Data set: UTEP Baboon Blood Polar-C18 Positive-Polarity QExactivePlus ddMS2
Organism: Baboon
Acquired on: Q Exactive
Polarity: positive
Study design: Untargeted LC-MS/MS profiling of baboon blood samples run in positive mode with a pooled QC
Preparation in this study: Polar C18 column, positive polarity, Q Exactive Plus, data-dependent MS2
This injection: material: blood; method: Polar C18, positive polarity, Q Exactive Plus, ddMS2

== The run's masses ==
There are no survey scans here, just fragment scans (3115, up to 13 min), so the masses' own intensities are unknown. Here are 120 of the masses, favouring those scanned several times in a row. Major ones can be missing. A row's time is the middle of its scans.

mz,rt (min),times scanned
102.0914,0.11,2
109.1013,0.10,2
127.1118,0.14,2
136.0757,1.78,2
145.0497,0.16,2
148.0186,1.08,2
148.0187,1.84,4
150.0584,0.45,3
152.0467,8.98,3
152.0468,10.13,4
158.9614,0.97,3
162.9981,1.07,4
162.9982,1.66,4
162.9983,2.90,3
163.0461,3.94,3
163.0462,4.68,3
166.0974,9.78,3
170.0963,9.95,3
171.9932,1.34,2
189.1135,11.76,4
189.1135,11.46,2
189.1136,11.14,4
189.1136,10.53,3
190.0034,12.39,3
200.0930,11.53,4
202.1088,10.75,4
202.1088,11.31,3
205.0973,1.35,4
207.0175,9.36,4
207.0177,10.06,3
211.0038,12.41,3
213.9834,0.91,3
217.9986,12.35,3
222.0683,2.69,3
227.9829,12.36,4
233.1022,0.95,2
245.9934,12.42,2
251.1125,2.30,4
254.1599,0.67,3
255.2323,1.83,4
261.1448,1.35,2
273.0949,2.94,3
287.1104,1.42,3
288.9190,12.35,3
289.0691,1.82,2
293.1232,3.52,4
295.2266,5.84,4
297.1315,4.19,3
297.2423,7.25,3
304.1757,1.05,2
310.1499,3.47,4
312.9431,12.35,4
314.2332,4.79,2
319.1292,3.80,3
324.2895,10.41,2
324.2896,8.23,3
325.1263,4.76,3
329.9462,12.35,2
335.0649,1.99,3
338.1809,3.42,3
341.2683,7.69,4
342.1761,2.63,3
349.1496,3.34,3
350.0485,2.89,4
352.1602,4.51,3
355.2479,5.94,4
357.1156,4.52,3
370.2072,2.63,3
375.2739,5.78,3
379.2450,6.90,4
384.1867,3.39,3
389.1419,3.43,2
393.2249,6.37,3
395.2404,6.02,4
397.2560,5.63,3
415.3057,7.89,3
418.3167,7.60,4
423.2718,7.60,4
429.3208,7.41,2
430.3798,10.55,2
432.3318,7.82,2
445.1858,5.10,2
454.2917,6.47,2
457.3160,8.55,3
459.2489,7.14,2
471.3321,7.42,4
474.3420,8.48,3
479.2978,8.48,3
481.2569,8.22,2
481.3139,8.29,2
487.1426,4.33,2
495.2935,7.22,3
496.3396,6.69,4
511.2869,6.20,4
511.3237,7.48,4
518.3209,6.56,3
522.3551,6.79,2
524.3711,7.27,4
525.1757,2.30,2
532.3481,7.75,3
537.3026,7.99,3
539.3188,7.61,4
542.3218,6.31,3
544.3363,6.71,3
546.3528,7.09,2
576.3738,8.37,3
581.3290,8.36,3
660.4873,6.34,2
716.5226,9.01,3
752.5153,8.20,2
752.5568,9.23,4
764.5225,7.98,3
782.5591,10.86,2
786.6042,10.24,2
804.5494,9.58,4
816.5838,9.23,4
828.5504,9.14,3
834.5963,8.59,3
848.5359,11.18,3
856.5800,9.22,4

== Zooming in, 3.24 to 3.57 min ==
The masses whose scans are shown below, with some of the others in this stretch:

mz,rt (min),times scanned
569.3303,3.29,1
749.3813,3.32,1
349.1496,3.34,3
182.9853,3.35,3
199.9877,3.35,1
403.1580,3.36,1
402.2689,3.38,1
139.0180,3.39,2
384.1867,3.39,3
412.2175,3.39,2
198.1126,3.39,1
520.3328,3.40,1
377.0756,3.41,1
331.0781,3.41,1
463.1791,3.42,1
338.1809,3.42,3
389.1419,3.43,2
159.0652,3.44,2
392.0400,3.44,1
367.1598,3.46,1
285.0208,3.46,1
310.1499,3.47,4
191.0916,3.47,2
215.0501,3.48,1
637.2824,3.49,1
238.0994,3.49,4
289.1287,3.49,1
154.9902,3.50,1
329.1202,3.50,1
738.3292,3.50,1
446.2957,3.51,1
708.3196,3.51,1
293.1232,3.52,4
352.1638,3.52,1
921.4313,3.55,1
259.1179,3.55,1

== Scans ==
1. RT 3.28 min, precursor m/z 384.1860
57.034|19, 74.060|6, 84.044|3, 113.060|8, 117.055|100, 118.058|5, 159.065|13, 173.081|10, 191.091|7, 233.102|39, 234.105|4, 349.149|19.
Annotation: Ion C15H30NO10+, likely [M+NH4]+ of C15H26O10; structure open. Likely class: Glycerolipids.
Peak assignments:
- 349.149 C15H25O9+
- 233.102 C10H17O6+
- 191.091 C8H15O5+
- 173.081 C8H13O4+
- 159.065 C7H11O4+
- 117.055 C5H9O3+
- 113.060 C6H9O2+
- 57.034 C3H5O+
Chance of each structure for C15H26O10 [M+NH4]+:
- 13% CC(=O)OCC(O)COCC(COCC(O)COC(C)=O)OC(C)=O
- 87% not listed

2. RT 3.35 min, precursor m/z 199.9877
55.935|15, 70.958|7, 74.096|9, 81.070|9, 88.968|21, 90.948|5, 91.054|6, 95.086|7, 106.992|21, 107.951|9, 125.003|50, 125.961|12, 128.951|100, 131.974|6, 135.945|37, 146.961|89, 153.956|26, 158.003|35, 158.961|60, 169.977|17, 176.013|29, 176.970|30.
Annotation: Likely iron adduct ion: FeC5H8N2O3+.

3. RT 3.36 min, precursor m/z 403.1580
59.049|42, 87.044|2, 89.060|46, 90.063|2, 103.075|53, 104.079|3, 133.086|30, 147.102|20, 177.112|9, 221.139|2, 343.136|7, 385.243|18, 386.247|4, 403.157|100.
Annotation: Losses from the precursor: C2H4O2 to 343.136. By mass alone: 147.102 C7H15O3+, 133.086 C6H13O3+, 103.075 C5H11O2+, 89.060 C4H9O2+, 59.049 C3H7O+. Commonly read as 133.086 (polyethylene glycol unit), 89.060 (polyethylene glycol unit), though other structures fit. Ranked ion formulas (unconfirmed): C16H28NaO10+ 0.39.

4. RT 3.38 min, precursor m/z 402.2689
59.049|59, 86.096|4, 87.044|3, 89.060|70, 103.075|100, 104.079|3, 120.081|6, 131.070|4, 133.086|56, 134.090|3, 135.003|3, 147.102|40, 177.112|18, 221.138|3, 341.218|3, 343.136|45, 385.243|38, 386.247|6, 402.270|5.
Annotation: Likely COCCOCCOCCOCCOCCOCCOCCOCCO (C17H36O9, [M+NH4]+). Likely class: Organooxygen compounds.
Peak assignments:
- 402.270 C17H40NO9+ precursor
- 385.243 C17H37O9+
- 177.112 C8H17O4+
- 147.102 C7H15O3+ (piece *CCOCCOCCOC)
- 133.086 C6H13O3+
- 103.075 C5H11O2+ (piece *CCOCCOC)
- 89.060 C4H9O2+
- 59.049 C3H7O+
Chance of each structure for C17H36O9 [M+NH4]+:
- 75% COCCOCCOCCOCCOCCOCCOCCOCCO
- 25% not listed

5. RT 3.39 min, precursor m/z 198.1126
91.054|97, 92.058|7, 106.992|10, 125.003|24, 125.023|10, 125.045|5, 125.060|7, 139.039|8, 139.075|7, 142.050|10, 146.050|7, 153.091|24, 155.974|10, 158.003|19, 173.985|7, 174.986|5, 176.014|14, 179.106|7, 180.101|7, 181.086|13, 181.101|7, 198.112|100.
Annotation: Best ion formula, uncertain: C10H16NO3+.
Peak assignments:
- 198.112 C10H16NO3+ precursor
- 181.086 C10H13O3+
- 180.101 C10H14NO2+
- 153.091 C9H13O2+
- 142.050 C6H8NO3+
- 139.075 C8H11O2+
- 139.039 C7H7O3+
- 125.060 C7H9O2+
- 125.023 C6H5O3+
- 91.054 C7H7+

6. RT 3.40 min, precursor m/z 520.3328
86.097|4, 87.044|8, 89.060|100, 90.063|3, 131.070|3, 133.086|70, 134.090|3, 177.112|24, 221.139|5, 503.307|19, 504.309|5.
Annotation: [M+NH4]+ of undecaethylene glycol (C22H46O12); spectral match. C(COCCOCCOCCOCCOCCOCCOCCOCCO)OCCOCCO Isomers are not excluded. Compound class: Organooxygen compounds.
Peak assignments:
- 503.307 C22H47O12+
- 221.139 C10H21O5+ (piece *CCOCCOCCOCCOCCO)
- 177.112 C8H17O4+ (piece *CCOCCOCCOCCO)
- 133.086 C6H13O3+ (piece *CCOCCOCCO)
- 131.070 C6H11O3+
- 89.060 C4H9O2+ (piece *CCOCCO)
- 87.044 C4H7O2+

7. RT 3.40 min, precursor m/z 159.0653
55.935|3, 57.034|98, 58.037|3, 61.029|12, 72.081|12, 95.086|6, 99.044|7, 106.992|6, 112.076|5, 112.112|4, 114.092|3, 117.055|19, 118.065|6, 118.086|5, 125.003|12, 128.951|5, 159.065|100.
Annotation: Composition C7H11O4+; not identified further.
Peak assignments:
- 159.065 C7H11O4+ precursor
- 117.055 C5H9O3+
- 99.044 C5H7O2+
- 61.029 C2H5O2+
- 57.034 C3H5O+
Chance of each structure:
- 14% 2-acetyloxyprop-1-enyl acetate, CC(=O)OC=C(C)OC(C)=O as [M+H]+
- 13% [(E)-3-acetyloxyprop-2-enyl] acetate, CC(=O)OC=CCOC(C)=O as [M+H]+
- 5% Glyceryl diacetate, CC(=O)OCC(CO)OC(C)=O as [M+H-H2O]+
- 68% not listed

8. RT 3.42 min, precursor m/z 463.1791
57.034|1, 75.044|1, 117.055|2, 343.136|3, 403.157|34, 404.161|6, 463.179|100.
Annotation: Ion C18H32NaO12+, likely [M+Na]+ of C18H32O12; structure open.
Peak assignments:
- 463.179 C18H32NaO12+ precursor
- 403.157 C16H28NaO10+
- 343.136 C14H24NaO8+
- 117.055 C5H9O3+
Chance of each structure for C18H32O12 [M+Na]+:
- 12% CC(=O)OCC(O)COCC(COCC(O)COC(C)=O)OCC(O)COC(C)=O (in silico)
- 3% CC(=O)OCC(CO)OCC(COC(CO)COC(C)=O)OC(CO)COC(C)=O (in silico)
- 85% not listed

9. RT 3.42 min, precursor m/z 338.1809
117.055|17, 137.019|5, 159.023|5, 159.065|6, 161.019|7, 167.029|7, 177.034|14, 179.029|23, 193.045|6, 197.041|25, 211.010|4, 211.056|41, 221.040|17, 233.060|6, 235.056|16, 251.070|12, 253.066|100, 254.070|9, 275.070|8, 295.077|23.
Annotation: By mass alone: 159.065 C7H11O4+, 117.055 C5H9O3+.

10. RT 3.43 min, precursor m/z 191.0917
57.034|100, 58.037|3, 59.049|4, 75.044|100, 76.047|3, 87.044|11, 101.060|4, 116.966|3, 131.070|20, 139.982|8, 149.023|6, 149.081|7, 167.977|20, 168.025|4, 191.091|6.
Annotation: Ion C8H15O5+, likely [M+H]+ of C8H14O5; structure open.
Peak assignments:
- 191.091 C8H15O5+ precursor
- 149.081 C6H13O4+
- 131.070 C6H11O3+
- 87.044 C4H7O2+
- 75.044 C3H7O2+
- 59.049 C3H7O+
- 57.034 C3H5O+

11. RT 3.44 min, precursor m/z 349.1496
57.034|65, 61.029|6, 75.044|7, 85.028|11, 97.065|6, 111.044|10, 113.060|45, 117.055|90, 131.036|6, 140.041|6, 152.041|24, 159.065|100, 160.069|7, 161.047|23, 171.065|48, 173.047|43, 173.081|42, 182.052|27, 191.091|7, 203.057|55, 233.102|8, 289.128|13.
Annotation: Appears at about the same time as scan 1, and the two masses fit one molecule, C15H26O10, as [M+NH4]+ there and [M+H-H2O]+ here. So this ion is probably C15H25O9+.
Peak assignments:
- 289.128 C13H21O7+
- 233.102 C10H17O6+
- 191.091 C8H15O5+
- 173.081 C8H13O4+
- 171.065 C8H11O4+
- 159.065 C7H11O4+
- 117.055 C5H9O3+
- 113.060 C6H9O2+
- 111.044 C6H7O2+
- 97.065 C6H9O+
- 85.028 C4H5O2+
- 75.044 C3H7O2+
- 61.029 C2H5O2+
- 57.034 C3H5O+
Chance of each structure:
- 11% CC(=O)OCC(O)COCC(COCC(O)COC(C)=O)OC(C)=O as [M+H-H2O]+
- 3% O=C(O)CCCC1OC(CCCC(=O)O)OC(CCCC(=O)O)O1 as [M+H]+
- 86% not listed

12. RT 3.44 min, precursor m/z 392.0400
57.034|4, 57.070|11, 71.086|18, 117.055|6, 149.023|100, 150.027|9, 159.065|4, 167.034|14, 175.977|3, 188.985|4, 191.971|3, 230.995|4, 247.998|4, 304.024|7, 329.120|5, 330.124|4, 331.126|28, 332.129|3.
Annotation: By mass alone: 117.055 C5H9O3+, 71.086 C5H11+, 57.070 C4H9+.

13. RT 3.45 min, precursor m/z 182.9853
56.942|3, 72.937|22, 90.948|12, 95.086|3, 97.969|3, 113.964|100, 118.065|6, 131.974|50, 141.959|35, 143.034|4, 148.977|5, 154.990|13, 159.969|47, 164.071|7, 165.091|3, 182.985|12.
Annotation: Reads as inorganic or metal-containing ion.

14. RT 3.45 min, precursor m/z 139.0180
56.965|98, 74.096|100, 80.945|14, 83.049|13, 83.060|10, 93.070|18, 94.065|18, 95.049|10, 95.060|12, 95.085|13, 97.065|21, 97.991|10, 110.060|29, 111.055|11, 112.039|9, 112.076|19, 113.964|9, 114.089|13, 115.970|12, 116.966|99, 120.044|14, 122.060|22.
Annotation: Unknown.

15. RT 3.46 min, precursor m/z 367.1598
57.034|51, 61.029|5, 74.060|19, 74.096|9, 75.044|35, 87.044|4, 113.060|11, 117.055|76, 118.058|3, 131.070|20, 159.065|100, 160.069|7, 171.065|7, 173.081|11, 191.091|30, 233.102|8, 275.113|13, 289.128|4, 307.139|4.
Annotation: Comes out with scan 1, and the two masses fit one molecule, C15H26O10, as [M+NH4]+ there and [M+H]+ here. So this ion is probably C15H27O10+.
Peak assignments:
- 289.128 C13H21O7+
- 275.113 C12H19O7+
- 233.102 C10H17O6+
- 191.091 C8H15O5+
- 173.081 C8H13O4+
- 171.065 C8H11O4+
- 159.065 C7H11O4+
- 131.070 C6H11O3+
- 117.055 C5H9O3+
- 113.060 C6H9O2+
- 87.044 C4H7O2+
- 75.044 C3H7O2+
- 61.029 C2H5O2+
- 57.034 C3H5O+
Chance of each structure for C15H26O10 [M+H]+:
- 14% CC(=O)OCC(COCC(COCC(O)CO)OC(C)=O)OC(C)=O (in silico)
- 5% CC(=O)OCC(CO)OCC(CO)OCC(COC(C)=O)OC(C)=O
- 3% CC(=O)OCC(O)COCC(COCC(O)COC(C)=O)OC(C)=O
- 78% not listed

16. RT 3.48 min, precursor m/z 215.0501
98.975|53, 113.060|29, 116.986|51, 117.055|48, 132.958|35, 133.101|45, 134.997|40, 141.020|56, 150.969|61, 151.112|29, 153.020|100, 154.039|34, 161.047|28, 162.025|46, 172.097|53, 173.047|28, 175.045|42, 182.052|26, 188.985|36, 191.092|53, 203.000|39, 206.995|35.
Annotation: By mass alone: 113.060 C6H9O2+.

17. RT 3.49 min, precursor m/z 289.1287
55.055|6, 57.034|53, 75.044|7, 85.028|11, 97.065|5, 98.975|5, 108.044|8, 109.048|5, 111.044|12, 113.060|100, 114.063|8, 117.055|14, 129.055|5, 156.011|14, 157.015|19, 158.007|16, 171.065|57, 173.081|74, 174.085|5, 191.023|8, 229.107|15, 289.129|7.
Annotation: Best ion formula, uncertain: C13H21O7+.
Peak assignments:
- 289.129 C13H21O7+ precursor
- 229.107 C11H17O5+
- 173.081 C8H13O4+
- 171.065 C8H11O4+
- 129.055 C6H9O3+
- 117.055 C5H9O3+
- 113.060 C6H9O2+
- 111.044 C6H7O2+
- 97.065 C6H9O+
- 85.028 C4H5O2+
- 75.044 C3H7O2+
- 57.034 C3H5O+
- 55.055 C4H7+

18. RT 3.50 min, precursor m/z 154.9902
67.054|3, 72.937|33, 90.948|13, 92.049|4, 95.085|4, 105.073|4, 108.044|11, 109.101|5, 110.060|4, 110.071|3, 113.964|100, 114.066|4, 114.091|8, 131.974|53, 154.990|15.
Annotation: Reads as inorganic or metal-containing ion.

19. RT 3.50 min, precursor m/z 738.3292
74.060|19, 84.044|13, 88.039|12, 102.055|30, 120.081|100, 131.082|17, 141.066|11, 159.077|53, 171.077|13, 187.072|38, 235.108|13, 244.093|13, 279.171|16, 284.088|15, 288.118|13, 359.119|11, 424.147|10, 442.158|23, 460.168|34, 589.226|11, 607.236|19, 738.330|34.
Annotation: By mass alone: 171.077 C7H11N2O3+, 159.077 C6H11N2O3+, 141.066 C6H9N2O2+, 131.082 C5H11N2O2+, 120.081 C8H10N+, 102.055 C4H8NO2+, 88.039 C3H6NO2+, 84.044 C4H6NO+, 74.060 C3H8NO+. Commonly read as 120.081 (phenylalanine immonium), though other structures fit. Ranked ion formulas (unconfirmed): C31H52N3O17+ 0.24.

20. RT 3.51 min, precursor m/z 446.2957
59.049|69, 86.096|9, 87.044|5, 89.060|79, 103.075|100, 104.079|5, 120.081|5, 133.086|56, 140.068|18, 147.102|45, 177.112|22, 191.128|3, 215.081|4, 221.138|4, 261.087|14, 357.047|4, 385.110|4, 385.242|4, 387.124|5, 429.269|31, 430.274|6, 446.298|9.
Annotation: Likely nonaethylene glycol monomethyl ether, COCCOCCOCCOCCOCCOCCOCCOCCOCCO (C19H40O10, [M+NH4]+).
Peak assignments:
- 446.298 C19H44NO10+ precursor
- 429.269 C19H41O10+
- 177.112 C8H17O4+
- 147.102 C7H15O3+ (piece *CCOCCOCCOC)
- 133.086 C6H13O3+
- 103.075 C5H11O2+ (piece *CCOCCOC)
- 89.060 C4H9O2+
- 87.044 C4H7O2+
- 59.049 C3H7O+
Chance of each structure for C19H40O10 [M+NH4]+:
- 73% nonaethylene glycol monomethyl ether, COCCOCCOCCOCCOCCOCCOCCOCCOCCO
- 27% not listed

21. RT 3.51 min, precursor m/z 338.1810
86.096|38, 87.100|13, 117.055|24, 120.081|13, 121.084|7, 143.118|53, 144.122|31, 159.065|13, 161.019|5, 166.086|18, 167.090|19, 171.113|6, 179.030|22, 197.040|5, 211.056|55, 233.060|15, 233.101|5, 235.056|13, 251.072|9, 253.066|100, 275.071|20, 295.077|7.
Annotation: Best ion formula, uncertain: C14H28NO8+. This scan alone may not settle the call. Much of the strong signal is not assigned to this ion.

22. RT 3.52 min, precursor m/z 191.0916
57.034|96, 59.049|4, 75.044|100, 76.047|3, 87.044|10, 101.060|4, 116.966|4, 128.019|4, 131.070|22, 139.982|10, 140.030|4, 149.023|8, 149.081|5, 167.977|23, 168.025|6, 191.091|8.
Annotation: Ion C8H15O5+, likely [M+H]+ of C8H14O5; structure open.
Peak assignments:
- 191.091 C8H15O5+ precursor
- 149.081 C6H13O4+
- 131.070 C6H11O3+
- 87.044 C4H7O2+
- 75.044 C3H7O2+
- 59.049 C3H7O+
- 57.034 C3H5O+

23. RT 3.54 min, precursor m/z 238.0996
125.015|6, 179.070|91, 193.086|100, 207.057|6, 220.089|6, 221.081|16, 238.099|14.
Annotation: Composition C13H17ClNO+; not identified further. This scan alone may not settle the call. Much of the strong signal is not assigned to this ion.

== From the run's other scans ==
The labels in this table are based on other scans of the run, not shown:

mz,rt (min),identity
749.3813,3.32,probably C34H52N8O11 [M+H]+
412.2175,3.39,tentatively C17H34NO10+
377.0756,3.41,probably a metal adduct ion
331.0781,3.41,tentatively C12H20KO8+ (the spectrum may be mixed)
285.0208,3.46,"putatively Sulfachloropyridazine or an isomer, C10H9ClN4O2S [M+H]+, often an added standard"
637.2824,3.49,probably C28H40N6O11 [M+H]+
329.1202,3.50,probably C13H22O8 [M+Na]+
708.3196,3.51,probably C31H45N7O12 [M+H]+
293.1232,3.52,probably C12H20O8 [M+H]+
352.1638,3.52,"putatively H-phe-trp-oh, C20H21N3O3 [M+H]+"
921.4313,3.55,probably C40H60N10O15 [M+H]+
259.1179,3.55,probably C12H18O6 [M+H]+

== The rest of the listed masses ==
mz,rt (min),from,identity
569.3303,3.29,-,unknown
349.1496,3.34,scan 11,tentatively C15H25O9+
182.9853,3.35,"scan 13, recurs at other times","probably an inorganic or metal-containing ion (perhaps background, or a peak's tail)"
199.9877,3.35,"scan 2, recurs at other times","probably an iron adduct ion (perhaps background, or a peak's tail)"
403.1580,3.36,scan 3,unknown
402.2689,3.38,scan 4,"likely COCCOCCOCCOCCOCCOCCOCCOCCO, C17H36O9 [M+NH4]+, usually a lab contaminant"
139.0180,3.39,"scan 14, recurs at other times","unknown (perhaps background, or a peak's tail)"
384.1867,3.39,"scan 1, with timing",probably [M+NH4]+ of the molecule that gives 367.1598 (C15H26O10)
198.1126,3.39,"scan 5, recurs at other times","tentatively C10H16NO3+ (perhaps background, or a peak's tail)"
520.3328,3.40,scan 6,"putatively undecaethylene glycol, C22H46O12 [M+NH4]+, usually a lab contaminant"
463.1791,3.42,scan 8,probably C18H32O12 [M+Na]+
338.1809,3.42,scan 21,tentatively C14H28NO8+ (the spectrum may be mixed)
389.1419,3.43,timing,probably [M+Na]+ of the molecule that gives 367.1598 (C15H26O10)
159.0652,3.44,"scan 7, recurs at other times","C7H11O4+ (perhaps background, or a peak's tail)"
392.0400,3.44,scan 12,unknown
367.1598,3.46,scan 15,probably C15H26O10 [M+H]+
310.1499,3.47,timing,probably [M+NH4]+ of the molecule that gives 293.1232 (C12H20O8)
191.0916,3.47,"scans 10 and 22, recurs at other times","probably C8H14O5 [M+H]+ (perhaps background, or a peak's tail)"
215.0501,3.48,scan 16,unknown
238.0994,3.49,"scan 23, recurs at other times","probably C13H17ClNO+ (the spectrum may be mixed) (perhaps background, or a peak's tail)"
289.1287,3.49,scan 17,tentatively C13H21O7+
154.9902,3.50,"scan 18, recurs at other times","probably an inorganic or metal-containing ion (perhaps background, or a peak's tail)"
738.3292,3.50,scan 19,unknown
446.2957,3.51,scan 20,"likely nonaethylene glycol monomethyl ether, C19H40O10 [M+NH4]+, usually a lab contaminant"

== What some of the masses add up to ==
- At 3.46 min, 3 masses probably come from one molecule, C15H26O10: 367.1598 [M+H]+, 389.1419 [M+Na]+ and 384.1867 [M+NH4]+.
- At 3.52 min, 2 masses probably come from one molecule, C12H20O8: 293.1232 [M+H]+ and 310.1499 [M+NH4]+.